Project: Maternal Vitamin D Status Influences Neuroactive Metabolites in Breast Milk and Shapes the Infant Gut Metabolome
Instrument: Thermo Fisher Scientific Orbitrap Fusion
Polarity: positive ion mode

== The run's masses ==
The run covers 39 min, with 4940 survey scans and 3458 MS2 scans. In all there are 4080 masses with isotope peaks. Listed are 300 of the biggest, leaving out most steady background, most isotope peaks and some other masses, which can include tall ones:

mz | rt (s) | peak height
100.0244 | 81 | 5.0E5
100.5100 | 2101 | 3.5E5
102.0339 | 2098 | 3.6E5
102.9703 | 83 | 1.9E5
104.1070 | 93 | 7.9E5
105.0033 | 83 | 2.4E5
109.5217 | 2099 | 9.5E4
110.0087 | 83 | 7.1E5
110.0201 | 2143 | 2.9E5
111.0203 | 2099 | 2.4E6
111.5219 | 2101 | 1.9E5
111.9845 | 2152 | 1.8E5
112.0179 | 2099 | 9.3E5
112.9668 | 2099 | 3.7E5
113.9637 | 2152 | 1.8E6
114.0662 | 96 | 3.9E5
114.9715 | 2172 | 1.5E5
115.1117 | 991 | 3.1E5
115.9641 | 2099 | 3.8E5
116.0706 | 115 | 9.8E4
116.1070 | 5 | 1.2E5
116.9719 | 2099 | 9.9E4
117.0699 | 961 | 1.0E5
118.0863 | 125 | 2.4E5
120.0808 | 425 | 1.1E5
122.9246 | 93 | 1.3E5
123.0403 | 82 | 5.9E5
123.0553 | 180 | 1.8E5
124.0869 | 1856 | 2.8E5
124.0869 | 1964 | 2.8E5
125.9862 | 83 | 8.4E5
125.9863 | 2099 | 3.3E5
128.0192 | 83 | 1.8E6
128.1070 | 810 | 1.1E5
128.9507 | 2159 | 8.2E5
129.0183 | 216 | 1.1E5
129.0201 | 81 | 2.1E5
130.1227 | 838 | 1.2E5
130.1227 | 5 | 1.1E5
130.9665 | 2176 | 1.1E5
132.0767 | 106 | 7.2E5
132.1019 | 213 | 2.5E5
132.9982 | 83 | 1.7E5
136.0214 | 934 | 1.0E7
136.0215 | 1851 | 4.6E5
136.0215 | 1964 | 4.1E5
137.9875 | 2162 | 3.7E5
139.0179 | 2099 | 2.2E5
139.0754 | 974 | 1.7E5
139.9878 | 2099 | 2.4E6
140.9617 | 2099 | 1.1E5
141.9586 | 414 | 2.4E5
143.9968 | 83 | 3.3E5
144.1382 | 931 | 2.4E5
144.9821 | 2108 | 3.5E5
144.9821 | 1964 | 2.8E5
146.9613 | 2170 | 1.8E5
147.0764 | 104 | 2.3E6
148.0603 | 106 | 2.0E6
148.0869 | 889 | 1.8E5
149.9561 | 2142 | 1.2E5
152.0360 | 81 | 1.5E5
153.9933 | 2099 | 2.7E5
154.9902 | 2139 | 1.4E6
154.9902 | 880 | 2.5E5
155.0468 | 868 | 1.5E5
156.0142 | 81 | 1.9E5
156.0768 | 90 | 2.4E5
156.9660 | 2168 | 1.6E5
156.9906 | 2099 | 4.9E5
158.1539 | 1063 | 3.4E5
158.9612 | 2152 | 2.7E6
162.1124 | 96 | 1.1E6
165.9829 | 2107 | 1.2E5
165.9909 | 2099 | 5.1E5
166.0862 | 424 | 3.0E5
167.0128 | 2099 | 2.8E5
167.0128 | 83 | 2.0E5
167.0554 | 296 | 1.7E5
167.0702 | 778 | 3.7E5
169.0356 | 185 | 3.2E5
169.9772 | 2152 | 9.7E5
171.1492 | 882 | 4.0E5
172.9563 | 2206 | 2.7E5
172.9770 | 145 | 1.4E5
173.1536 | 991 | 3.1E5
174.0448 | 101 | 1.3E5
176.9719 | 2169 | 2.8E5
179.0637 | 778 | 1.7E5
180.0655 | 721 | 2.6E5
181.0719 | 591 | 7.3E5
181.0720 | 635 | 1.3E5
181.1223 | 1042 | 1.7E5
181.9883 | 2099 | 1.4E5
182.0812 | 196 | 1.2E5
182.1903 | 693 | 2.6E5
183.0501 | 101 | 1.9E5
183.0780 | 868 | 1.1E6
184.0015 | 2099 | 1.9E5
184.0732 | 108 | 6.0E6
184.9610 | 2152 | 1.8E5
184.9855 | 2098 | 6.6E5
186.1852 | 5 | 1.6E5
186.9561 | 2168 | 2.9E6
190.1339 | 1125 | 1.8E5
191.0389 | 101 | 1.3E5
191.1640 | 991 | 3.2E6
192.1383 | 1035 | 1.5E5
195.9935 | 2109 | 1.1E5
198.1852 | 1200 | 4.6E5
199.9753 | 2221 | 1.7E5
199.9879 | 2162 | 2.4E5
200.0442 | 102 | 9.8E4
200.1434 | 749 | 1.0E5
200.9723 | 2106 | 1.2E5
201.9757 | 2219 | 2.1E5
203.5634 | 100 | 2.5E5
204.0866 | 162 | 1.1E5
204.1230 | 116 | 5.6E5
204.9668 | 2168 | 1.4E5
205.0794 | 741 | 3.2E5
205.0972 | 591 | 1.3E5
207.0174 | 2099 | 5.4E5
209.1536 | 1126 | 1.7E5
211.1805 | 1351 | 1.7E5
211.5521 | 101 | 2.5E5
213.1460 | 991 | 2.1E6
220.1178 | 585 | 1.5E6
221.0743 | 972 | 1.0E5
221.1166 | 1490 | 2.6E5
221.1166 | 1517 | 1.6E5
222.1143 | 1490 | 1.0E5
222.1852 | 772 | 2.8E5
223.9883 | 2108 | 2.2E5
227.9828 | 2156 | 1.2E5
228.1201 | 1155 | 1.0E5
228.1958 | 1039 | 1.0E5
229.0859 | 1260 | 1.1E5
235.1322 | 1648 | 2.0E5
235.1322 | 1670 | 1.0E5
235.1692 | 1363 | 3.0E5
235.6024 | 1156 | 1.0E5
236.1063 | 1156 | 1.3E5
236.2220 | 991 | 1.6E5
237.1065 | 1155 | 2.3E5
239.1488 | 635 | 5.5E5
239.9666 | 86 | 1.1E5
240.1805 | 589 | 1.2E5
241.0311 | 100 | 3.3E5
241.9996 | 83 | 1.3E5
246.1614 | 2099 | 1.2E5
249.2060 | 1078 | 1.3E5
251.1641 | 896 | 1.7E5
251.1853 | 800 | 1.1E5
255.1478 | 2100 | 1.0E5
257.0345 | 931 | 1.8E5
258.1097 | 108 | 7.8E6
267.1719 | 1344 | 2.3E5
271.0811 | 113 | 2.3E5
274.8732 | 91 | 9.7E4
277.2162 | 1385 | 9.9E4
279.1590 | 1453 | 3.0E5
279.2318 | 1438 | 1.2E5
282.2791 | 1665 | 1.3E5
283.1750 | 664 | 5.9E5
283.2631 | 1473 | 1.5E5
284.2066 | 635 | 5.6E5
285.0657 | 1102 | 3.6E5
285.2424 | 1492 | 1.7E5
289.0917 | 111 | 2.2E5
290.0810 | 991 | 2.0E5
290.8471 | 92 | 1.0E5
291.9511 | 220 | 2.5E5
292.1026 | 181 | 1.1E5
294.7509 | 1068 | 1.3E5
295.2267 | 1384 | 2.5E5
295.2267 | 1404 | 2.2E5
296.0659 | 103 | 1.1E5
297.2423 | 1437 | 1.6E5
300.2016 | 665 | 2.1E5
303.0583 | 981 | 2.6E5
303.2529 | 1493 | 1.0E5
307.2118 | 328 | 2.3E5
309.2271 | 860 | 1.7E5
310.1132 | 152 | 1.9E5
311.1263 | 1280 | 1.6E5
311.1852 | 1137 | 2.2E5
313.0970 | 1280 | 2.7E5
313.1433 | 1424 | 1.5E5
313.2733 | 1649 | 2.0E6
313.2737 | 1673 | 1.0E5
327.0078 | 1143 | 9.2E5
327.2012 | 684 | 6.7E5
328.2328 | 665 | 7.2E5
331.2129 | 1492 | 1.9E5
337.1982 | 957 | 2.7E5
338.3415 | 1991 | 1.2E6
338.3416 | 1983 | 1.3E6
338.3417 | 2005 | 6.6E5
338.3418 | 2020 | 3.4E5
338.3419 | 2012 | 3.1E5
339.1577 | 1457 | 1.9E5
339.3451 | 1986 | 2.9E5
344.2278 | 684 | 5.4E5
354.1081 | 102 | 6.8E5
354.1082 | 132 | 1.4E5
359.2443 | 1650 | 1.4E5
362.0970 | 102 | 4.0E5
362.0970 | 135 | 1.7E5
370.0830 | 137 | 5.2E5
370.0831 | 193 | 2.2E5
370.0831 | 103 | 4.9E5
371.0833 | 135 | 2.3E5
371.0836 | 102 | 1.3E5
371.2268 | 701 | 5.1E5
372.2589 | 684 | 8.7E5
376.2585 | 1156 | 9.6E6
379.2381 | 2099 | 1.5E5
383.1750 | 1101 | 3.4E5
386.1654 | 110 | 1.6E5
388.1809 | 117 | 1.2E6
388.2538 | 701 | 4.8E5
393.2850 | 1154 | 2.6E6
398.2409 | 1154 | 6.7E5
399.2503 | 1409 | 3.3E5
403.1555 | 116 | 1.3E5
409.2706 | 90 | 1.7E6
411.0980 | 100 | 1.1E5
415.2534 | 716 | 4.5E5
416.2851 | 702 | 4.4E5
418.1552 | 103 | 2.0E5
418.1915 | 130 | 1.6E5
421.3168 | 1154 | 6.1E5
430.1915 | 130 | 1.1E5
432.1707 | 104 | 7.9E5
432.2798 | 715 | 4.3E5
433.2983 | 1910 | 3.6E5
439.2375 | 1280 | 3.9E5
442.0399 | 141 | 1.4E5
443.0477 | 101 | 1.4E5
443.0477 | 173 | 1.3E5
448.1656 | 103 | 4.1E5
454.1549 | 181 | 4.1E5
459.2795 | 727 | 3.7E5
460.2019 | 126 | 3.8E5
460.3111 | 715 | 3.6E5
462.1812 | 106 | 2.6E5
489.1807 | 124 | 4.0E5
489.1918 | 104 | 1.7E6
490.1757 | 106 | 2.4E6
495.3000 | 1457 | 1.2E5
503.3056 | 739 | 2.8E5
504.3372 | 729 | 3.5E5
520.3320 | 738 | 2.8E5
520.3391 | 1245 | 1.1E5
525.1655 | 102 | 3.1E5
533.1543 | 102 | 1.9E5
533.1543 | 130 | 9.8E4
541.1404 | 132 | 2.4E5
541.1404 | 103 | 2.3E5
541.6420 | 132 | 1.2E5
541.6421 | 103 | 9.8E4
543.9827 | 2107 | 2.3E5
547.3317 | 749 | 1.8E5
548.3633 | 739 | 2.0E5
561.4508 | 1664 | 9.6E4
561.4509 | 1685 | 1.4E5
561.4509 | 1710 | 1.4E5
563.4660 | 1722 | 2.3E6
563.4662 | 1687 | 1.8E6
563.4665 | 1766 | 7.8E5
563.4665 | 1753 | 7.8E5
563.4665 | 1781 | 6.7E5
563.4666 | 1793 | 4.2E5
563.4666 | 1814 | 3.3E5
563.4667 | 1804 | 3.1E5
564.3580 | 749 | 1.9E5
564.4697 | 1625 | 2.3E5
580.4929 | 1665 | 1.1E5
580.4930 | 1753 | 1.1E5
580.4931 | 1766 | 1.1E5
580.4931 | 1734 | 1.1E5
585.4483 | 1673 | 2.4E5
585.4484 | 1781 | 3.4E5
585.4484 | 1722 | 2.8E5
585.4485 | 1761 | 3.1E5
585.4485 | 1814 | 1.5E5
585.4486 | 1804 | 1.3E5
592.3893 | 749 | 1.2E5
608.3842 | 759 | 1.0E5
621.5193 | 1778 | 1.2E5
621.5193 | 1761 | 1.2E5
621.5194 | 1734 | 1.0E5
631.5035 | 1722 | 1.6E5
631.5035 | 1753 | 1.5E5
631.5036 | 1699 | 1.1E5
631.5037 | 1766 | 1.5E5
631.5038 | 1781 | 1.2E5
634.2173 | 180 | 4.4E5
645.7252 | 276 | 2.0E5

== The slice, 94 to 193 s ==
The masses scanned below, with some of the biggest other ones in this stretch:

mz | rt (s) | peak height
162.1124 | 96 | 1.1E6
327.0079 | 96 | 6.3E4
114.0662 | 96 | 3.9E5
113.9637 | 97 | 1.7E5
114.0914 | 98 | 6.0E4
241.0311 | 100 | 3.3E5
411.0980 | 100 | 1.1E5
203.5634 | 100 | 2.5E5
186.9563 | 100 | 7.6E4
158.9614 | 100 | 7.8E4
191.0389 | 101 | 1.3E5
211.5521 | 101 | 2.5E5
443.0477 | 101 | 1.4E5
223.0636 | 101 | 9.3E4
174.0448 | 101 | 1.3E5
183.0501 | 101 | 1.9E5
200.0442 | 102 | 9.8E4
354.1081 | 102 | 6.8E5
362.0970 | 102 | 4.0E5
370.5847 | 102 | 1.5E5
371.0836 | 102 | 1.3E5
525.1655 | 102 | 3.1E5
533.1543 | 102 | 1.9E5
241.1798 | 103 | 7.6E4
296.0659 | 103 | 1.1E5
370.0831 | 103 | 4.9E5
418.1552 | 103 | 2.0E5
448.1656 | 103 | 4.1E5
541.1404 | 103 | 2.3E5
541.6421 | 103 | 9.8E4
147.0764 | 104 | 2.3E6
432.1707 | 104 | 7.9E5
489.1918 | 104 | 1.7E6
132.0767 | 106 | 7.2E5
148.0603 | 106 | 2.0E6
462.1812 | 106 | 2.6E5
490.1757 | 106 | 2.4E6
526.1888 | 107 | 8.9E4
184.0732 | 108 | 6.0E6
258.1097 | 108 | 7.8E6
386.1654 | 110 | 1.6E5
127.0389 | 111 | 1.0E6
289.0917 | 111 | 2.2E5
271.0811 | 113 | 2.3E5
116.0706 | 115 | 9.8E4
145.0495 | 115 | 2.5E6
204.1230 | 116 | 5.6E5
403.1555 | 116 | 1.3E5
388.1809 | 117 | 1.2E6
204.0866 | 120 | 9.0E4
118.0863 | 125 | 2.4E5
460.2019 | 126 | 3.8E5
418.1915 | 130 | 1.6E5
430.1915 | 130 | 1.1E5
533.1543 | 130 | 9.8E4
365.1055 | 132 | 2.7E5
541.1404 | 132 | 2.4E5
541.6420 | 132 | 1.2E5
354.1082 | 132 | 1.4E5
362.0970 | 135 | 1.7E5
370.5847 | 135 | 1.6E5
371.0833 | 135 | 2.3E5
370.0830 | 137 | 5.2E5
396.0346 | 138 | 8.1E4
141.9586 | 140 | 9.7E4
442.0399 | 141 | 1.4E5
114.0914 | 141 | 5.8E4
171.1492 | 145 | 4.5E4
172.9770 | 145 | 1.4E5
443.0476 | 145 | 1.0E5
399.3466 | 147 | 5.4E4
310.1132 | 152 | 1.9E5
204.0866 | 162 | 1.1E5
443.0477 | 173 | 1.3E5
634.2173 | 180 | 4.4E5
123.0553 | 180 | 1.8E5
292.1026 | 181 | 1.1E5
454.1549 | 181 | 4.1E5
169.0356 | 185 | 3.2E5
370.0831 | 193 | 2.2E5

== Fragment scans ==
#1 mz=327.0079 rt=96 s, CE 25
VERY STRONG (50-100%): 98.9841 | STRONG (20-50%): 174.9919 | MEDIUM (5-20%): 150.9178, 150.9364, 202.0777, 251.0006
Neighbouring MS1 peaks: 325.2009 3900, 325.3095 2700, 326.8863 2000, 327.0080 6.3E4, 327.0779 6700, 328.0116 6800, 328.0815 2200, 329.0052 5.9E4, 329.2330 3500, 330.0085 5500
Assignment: Ion formula probably C9H19Cl3O4P+.
Ranked candidates for C9H18Cl3O4P [M+H]+: Tris(2-chloropropyl) phosphate, CC(Cl)COP(=O)(OCC(C)Cl)OCC(C)Cl (19%); Tris(1-chloro-2-propyl)phosphate, CC(CCl)OP(=O)(OC(C)CCl)OC(C)CCl (17%); bis(1-chloropropan-2-yl) 2-chloropropyl phosphate, CC(Cl)COP(=O)(OC(C)CCl)OC(C)CCl (6%); 1-chloropropan-2-yl bis(2-chloropropyl) phosphate, CC(Cl)COP(=O)(OCC(C)Cl)OC(C)CCl (4%); Tris(3-chloropropyl) phosphate, O=P(OCCCCl)(OCCCCl)OCCCCl (4%); none of these (50%)

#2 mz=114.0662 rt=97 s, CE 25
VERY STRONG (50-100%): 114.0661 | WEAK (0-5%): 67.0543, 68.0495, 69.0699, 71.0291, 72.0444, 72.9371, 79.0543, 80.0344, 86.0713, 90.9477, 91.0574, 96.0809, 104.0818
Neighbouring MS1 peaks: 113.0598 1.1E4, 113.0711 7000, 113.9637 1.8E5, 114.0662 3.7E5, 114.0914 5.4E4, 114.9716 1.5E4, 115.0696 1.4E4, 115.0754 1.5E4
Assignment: Tentatively Creatinine, CN1CC(=O)NC1=N (C4H7N3O, [M+H]+).

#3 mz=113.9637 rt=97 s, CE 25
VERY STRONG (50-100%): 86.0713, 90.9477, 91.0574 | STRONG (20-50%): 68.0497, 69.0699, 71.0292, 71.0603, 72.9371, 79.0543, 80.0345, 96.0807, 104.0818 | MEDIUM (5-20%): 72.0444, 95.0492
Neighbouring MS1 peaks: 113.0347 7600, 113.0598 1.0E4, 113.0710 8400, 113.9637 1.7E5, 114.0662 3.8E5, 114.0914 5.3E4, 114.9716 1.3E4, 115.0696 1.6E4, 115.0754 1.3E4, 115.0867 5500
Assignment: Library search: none. No confident formula. The spectrum may be mixed.

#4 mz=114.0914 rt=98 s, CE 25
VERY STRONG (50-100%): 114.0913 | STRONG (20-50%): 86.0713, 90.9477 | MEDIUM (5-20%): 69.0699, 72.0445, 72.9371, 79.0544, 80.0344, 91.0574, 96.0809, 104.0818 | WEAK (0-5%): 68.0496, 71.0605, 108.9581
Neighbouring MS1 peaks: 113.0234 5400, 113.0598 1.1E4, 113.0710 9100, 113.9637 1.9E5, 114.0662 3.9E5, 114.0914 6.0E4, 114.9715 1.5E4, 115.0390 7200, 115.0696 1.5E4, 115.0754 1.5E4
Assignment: Ion formula probably C6H12NO+. The spectrum may be mixed.

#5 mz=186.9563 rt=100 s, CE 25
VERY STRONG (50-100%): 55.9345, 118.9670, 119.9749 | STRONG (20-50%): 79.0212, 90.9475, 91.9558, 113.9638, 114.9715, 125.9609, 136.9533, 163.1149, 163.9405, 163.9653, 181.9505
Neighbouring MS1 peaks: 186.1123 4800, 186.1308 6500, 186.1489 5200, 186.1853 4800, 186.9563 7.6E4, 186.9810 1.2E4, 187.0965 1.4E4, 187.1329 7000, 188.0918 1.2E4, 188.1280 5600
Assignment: Reads as inorganic or metal-containing ion.

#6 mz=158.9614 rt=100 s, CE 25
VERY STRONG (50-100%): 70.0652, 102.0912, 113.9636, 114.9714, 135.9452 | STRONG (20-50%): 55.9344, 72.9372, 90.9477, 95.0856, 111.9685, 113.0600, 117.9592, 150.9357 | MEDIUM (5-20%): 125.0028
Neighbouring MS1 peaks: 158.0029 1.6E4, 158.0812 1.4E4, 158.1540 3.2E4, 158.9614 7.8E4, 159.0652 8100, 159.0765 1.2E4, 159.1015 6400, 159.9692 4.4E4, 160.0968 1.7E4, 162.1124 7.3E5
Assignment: Reads as salt cluster ion. A better scan would help confirm this.

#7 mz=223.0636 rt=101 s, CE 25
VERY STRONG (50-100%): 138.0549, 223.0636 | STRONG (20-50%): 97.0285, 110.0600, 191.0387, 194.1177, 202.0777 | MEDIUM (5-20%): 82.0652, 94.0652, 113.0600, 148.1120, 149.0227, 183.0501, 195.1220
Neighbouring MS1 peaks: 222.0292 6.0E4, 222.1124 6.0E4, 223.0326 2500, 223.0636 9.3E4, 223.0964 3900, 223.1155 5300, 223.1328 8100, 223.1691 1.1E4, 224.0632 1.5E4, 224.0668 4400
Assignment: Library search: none. No confident formula. By mass alone: 113.0600 C6H9O2+, 110.0600 C6H8NO+, 94.0652 C6H8N+, 82.0652 C5H8N+.

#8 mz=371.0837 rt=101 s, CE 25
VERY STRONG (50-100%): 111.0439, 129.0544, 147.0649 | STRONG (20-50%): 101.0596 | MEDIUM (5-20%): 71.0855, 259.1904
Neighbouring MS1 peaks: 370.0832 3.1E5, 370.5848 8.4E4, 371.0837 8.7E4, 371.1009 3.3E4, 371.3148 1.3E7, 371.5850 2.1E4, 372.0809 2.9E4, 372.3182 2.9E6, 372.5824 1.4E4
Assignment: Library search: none. Ranked ion formulas (unconfirmed): C13H15N4O9+, score 0.43; C16H14F3N2O5+, score 0.24. By mass alone: 129.0544 C6H9O3+, 111.0439 C6H7O2+, 101.0596 C5H9O2+, 71.0855 C5H11+. The spectrum may be mixed.

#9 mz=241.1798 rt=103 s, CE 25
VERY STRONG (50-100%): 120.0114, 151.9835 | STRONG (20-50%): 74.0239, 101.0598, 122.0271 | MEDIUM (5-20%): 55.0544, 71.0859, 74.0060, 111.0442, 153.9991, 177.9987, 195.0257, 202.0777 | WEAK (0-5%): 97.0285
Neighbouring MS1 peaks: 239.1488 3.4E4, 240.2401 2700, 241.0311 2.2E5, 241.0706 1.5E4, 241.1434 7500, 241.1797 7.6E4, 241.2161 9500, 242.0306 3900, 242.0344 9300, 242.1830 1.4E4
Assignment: Composition C14H25O3+; not identified further. This ion alone may not settle the call. Some main peaks are unassigned, so the spectrum may be mixed. The spectrum may be mixed.

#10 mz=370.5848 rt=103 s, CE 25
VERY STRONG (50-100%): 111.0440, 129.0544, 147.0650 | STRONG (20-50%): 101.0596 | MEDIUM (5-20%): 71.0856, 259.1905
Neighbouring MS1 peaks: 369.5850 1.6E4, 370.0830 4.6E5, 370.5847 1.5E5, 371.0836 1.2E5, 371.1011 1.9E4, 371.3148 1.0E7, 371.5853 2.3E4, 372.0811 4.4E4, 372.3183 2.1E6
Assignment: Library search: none. No confident formula. By mass alone: 129.0544 C6H9O3+, 111.0440 C6H7O2+, 101.0596 C5H9O2+, 71.0856 C5H11+. The spectrum may be mixed.

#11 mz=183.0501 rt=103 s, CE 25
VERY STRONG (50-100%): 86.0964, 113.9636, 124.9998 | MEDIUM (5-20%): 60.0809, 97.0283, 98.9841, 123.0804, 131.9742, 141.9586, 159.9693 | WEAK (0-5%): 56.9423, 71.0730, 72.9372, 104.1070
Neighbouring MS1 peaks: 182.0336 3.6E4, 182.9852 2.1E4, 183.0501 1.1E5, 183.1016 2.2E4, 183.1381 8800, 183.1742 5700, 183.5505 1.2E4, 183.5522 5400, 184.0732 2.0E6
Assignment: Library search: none. No confident formula.

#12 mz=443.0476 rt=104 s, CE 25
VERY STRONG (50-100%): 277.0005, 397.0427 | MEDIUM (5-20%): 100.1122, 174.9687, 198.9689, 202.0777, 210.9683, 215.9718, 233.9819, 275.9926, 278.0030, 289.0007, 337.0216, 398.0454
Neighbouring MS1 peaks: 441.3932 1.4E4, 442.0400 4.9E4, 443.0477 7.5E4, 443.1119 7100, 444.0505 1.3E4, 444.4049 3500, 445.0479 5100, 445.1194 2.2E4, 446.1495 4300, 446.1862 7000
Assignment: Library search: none. No confident formula. Neutral losses: CH2O2 to 397.0427. By mass alone: 100.1122 C6H14N+.

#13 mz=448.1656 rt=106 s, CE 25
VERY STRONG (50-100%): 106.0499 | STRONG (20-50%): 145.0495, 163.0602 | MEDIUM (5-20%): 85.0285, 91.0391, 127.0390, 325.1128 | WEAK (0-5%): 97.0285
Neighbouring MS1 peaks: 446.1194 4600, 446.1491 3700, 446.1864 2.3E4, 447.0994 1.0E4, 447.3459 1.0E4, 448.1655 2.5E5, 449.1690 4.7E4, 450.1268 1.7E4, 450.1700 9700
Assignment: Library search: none. No confident formula. By mass alone: 127.0390 C6H7O3+, 106.0499 C3H8NO3+, 91.0391 C3H7O3+, 85.0285 C4H5O2+.

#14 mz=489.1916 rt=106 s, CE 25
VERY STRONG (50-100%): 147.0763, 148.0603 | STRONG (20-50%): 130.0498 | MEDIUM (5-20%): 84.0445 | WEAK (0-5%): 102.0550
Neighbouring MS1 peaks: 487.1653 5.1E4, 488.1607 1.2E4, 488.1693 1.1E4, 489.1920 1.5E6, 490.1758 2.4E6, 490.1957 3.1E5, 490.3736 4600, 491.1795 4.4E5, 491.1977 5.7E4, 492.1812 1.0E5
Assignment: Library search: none. No confident formula. By mass alone: 147.0763 C5H11N2O3+, 130.0498 C5H8NO3+, 84.0445 C4H6NO+.

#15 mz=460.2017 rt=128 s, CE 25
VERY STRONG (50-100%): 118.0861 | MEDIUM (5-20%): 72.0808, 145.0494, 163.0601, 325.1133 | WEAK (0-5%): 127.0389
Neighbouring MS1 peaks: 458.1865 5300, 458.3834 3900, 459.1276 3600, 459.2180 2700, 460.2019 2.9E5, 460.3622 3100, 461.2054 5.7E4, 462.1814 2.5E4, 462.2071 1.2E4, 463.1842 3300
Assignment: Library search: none. Ranked ion formulas (unconfirmed): C17H34NO13+, score 0.88. Under C17H34NO13+: assigned product ions: 325.1133 C12H21O10+, 163.0601 C6H11O5+, 145.0494 C6H9O4+, 127.0389 C6H7O3+.

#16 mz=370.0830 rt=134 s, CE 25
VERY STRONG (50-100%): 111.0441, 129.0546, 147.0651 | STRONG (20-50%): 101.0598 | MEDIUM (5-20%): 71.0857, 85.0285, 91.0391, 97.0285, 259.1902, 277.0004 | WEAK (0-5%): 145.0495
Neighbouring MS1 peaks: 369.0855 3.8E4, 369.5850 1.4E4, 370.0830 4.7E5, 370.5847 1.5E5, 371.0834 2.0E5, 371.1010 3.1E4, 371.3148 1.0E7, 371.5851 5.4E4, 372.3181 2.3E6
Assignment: Probably not a sample metabolite as such: magnesium adduct ion, MgC10H20NO12+.

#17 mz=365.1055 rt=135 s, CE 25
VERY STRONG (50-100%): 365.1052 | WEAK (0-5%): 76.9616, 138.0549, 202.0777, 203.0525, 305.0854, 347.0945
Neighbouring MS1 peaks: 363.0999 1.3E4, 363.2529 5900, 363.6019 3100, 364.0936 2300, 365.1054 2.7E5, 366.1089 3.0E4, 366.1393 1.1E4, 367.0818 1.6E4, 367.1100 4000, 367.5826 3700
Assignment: Composition C12H22NaO11+; not identified further. A better scan would help confirm this.

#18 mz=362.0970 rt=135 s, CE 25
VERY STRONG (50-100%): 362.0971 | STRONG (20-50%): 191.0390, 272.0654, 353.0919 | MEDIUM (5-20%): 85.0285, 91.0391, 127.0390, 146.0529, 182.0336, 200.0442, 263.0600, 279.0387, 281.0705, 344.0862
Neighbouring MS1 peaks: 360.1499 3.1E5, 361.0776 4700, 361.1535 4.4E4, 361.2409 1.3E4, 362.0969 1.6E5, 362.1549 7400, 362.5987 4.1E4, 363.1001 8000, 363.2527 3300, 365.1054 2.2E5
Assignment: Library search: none. No confident formula. Neutral losses: H2O to 344.0862, C6H10O5 to 200.0442, C6H12O6 to 182.0336. By mass alone: 127.0390 C6H7O3+, 91.0391 C3H7O3+, 85.0285 C4H5O2+.

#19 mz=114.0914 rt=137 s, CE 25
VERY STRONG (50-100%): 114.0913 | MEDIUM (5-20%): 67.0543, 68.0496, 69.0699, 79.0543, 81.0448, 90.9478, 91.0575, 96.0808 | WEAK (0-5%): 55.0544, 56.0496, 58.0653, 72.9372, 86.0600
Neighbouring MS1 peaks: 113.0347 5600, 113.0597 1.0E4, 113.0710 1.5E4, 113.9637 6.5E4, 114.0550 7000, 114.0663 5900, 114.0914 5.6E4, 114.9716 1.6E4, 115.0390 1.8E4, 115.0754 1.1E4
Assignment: Composition C6H12NO+; not identified further. The spectrum may be mixed.
Ranked candidates: Caprolactam, OC1=NCCCCC1 as [M+H]+ (17%); Leucine, CC(C)CC(N)C(=O)O as [M+H-H2O]+ (5%); Aminocaproic acid, NCCCCCC(=O)O as [M+H-H2O]+ (4%); none of these (74%)
Peak assignments: 55.0544: C4H7+; 56.0496: C3H6N+; 58.0653: C3H8N+; 67.0543: C5H7+; 68.0496: C4H6N+; 69.0699: C5H9+; 79.0543: C6H7+; 86.0600: C4H8NO+; 96.0808: C6H10N+; 114.0913: C6H12NO+ precursor

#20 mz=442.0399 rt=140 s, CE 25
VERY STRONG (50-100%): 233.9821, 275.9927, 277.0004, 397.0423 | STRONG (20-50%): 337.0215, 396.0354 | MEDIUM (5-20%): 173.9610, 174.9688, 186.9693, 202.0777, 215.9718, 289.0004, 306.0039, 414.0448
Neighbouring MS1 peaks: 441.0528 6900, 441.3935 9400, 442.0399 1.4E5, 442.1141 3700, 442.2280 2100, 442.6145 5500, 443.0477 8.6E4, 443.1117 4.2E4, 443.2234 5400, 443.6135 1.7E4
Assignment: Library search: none. Ranked ion formulas (unconfirmed): C12H16N3O13S+, score 0.42; C12H18N3O11P2+, score 0.09. Neutral losses: CH2O2 to 396.0354.

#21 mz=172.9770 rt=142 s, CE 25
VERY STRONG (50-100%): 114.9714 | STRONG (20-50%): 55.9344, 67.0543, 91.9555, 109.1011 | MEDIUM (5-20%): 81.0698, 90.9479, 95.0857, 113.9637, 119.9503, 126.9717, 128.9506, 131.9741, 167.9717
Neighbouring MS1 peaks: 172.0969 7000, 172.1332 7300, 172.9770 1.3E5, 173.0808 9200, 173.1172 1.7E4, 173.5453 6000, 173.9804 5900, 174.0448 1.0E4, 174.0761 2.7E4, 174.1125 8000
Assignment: Reads as inorganic or metal-containing ion.

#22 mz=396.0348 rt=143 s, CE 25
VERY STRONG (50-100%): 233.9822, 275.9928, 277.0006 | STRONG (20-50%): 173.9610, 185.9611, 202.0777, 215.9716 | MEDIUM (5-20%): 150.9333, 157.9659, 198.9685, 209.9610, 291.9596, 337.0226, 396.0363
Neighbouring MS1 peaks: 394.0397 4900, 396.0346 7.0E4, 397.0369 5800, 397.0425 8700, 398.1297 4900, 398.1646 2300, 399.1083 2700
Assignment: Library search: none. Ranked ion formulas (unconfirmed): C11H16N3O9P2+, score 0.69. Top candidate: [M+H]+ of C11H15N3O9P2. Under C11H16N3O9P2+: fragment formulas: 275.9928 C7H8N3O5P2+, 233.9822 C5H6N3O4P2+, 215.9716 C5H4N3O3P2+. Neutral losses: C6H10O5 to 233.9822, C6H12O6 to 215.9716.

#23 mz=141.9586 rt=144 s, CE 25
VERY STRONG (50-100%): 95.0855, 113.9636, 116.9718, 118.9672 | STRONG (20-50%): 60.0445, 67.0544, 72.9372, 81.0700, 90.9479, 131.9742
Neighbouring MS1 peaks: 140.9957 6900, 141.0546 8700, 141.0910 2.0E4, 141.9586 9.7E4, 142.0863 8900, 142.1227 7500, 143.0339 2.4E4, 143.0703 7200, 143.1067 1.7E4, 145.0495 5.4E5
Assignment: Reads as inorganic or metal-containing ion.

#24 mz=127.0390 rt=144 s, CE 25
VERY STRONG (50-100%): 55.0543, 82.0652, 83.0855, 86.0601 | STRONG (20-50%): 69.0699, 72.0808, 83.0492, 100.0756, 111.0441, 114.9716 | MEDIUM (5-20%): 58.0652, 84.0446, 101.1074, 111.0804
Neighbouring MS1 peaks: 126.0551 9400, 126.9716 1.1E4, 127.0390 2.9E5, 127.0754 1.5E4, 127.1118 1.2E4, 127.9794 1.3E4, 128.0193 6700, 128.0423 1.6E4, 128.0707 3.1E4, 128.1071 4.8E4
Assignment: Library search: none. No confident formula. Neutral losses: CO2 to 83.0492. By mass alone: 111.0441 C6H7O2+, 83.0492 C5H7O+, 55.0543 C4H7+.

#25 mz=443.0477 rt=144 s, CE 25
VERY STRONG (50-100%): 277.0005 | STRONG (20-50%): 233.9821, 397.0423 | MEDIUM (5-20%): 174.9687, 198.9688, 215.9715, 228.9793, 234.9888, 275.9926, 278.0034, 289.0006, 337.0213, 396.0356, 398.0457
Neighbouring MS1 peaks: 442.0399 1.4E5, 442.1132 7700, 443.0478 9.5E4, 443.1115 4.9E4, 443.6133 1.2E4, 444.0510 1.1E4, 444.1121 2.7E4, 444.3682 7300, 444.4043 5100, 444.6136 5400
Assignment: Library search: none. No confident formula. Neutral losses: CH2O2 to 397.0423.

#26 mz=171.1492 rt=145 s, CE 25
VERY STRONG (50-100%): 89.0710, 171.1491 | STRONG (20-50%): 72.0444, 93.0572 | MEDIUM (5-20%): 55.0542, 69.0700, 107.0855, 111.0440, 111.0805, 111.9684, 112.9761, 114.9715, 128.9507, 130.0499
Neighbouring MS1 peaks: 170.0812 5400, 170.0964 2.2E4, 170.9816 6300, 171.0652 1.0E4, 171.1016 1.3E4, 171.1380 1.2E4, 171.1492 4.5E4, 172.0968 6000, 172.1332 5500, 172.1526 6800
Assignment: Ion formula probably C9H19N2O+. The spectrum may be mixed.
Peak assignments: 55.0542: C4H7+; 69.0700: C5H9+; 72.0444: C3H6NO+; 89.0710: C3H9N2O+; 93.0572: C6H7N+•; 107.0855: C8H11+; 111.0805: C7H11O+; 171.1491: C9H19N2O+ precursor

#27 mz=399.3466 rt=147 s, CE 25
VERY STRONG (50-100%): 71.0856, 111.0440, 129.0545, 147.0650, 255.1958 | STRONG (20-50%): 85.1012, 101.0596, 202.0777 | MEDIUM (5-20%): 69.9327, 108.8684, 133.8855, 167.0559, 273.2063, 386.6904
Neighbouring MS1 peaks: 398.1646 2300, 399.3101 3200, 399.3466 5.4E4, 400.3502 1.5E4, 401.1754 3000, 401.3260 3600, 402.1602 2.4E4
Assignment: Ion C24H47O4+, likely [M+H]+ of C24H46O4; structure open. Likely class: Fatty Acyls.
Ranked candidates for C24H46O4 [M+H]+: bis(7-methyloctyl) hexanedioate, CC(C)CCCCCCOC(=O)CCCCC(=O)OCCCCCCC(C)C (21%); bis(3,5,5-trimethylhexyl) hexanedioate, CC(CCOC(=O)CCCCC(=O)OCCC(C)CC(C)(C)C)CC(C)(C)C (5%); none of these (74%)
Peak assignments: 71.0856: C5H11+; 85.1012: C6H13+; 101.0596: C5H9O2+; 111.0440: C6H7O2+; 129.0545: C6H9O3+; 147.0650: C6H11O4+; 255.1958: C15H27O3+; 273.2063: C15H29O4+

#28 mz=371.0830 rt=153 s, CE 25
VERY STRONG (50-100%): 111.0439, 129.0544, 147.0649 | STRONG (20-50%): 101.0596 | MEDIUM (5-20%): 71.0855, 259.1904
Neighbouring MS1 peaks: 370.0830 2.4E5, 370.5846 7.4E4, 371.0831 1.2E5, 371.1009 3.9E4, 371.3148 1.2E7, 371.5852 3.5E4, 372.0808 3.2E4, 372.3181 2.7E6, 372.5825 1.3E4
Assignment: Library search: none. Ranked ion formulas (unconfirmed): C12H19O13+, score 0.19. By mass alone: 129.0544 C6H9O3+, 111.0439 C6H7O2+, 101.0596 C5H9O2+, 71.0855 C5H11+. The spectrum may be mixed.

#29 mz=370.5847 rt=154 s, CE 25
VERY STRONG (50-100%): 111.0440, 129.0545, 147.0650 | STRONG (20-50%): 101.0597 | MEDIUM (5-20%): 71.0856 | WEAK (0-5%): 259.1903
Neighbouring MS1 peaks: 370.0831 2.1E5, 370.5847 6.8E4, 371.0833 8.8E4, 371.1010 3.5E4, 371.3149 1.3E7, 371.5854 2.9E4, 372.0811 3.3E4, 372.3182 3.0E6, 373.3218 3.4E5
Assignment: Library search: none. No confident formula. By mass alone: 129.0545 C6H9O3+, 111.0440 C6H7O2+, 101.0597 C5H9O2+, 71.0856 C5H11+. The spectrum may be mixed.

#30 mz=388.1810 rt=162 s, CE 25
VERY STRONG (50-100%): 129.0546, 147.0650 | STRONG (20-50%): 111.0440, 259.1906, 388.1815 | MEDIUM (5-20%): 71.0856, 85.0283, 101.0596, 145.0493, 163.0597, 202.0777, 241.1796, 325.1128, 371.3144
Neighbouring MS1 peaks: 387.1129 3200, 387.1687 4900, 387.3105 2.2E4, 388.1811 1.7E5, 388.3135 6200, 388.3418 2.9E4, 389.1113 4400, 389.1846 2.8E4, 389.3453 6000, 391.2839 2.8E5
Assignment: Ion C14H30NO11+, likely [M+NH4]+ of C14H26O11; structure open. Likely class: Organooxygen compounds.
Peak assignments: 71.0856: C5H11+; 85.0283: C4H5O2+; 101.0596: C5H9O2+; 111.0440: C6H7O2+; 129.0546: C6H9O3+; 145.0493: C6H9O4+; 147.0650: C6H11O4+; 163.0597: C6H11O5+; 325.1128: C12H21O10+; 388.1815: C14H30NO11+ precursor

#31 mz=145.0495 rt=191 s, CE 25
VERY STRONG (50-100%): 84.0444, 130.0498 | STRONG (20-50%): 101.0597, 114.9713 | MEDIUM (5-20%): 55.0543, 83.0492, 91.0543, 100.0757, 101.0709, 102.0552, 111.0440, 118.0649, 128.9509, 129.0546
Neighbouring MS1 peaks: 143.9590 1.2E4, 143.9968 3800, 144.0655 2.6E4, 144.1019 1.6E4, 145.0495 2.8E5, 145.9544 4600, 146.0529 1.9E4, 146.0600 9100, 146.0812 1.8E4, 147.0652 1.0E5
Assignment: Composition C6H9O4+; not identified further. A better scan would help confirm this. Some main peaks are unassigned, so the spectrum may be mixed.

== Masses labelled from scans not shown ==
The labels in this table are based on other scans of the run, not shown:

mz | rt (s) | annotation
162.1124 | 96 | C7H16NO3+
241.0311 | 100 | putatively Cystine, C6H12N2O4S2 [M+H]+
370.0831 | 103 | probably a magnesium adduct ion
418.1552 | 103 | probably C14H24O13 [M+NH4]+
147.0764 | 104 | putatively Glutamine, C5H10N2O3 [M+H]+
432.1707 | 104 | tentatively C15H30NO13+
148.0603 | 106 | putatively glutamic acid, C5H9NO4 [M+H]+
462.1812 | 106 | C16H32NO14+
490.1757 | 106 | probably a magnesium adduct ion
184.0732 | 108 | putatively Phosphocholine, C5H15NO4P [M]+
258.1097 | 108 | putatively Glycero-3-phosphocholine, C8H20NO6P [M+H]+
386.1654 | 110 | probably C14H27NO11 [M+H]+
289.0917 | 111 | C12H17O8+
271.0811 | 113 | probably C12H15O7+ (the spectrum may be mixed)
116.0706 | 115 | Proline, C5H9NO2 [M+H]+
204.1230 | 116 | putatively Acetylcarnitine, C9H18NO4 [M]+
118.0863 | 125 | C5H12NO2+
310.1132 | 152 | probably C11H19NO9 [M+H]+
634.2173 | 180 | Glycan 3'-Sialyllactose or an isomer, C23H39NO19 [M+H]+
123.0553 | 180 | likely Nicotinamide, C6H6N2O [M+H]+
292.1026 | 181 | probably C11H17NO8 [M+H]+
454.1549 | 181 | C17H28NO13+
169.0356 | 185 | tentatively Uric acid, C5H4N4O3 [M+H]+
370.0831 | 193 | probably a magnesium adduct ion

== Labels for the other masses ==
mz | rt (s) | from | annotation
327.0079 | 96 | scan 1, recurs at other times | tentatively C9H19Cl3O4P+ (perhaps background, or a peak's tail)
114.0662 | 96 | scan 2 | tentatively Creatinine, C4H7N3O [M+H]+
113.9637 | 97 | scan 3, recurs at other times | unassigned (perhaps background, or a peak's tail)
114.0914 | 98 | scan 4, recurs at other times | tentatively C6H12NO+ (the spectrum may be mixed) (perhaps background, or a peak's tail)
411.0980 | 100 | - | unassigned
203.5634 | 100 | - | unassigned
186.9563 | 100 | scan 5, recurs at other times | probably an inorganic or metal-containing ion (perhaps background, or a peak's tail)
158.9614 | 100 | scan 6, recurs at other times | probably a salt cluster ion (perhaps background, or a peak's tail)
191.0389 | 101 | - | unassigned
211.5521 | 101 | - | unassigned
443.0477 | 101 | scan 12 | unassigned
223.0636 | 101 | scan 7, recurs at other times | unassigned (perhaps background, or a peak's tail)
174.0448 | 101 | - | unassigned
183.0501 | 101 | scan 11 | unassigned
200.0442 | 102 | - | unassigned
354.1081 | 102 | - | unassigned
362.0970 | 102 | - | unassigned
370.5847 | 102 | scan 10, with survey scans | probably an isotope peak of 370.0831
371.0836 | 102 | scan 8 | unassigned
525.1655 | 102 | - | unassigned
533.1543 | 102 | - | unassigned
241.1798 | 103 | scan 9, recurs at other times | probably C14H25O3+ (the spectrum may be mixed) (perhaps background, or a peak's tail)
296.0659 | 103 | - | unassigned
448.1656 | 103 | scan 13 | unassigned
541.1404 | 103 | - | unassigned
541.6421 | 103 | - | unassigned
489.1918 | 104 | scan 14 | unassigned
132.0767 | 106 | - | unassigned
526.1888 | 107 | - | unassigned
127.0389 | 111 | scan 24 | unassigned
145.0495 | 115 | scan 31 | probably C6H9O4+ (the spectrum may be mixed)
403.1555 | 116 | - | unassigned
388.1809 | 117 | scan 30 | probably C14H26O11 [M+NH4]+
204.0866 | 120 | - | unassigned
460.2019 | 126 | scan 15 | unassigned
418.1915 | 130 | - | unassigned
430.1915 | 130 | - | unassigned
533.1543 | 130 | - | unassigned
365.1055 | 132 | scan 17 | probably C12H22NaO11+
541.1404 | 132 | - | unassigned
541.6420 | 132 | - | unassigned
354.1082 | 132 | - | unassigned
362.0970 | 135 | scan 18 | unassigned
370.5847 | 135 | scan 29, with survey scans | probably an isotope peak of 370.0830
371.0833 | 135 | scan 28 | unassigned
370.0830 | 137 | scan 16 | probably a magnesium adduct ion
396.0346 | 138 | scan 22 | unassigned
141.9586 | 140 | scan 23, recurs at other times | probably an inorganic or metal-containing ion (perhaps background, or a peak's tail)
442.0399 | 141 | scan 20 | unassigned
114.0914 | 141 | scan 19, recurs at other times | C6H12NO+ (the spectrum may be mixed) (perhaps background, or a peak's tail)
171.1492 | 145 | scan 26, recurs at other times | tentatively C9H19N2O+ (the spectrum may be mixed) (perhaps background, or a peak's tail)
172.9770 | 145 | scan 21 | probably an inorganic or metal-containing ion
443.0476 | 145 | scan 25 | unassigned
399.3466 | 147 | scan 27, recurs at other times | probably C24H46O4 [M+H]+ (perhaps background, or a peak's tail)
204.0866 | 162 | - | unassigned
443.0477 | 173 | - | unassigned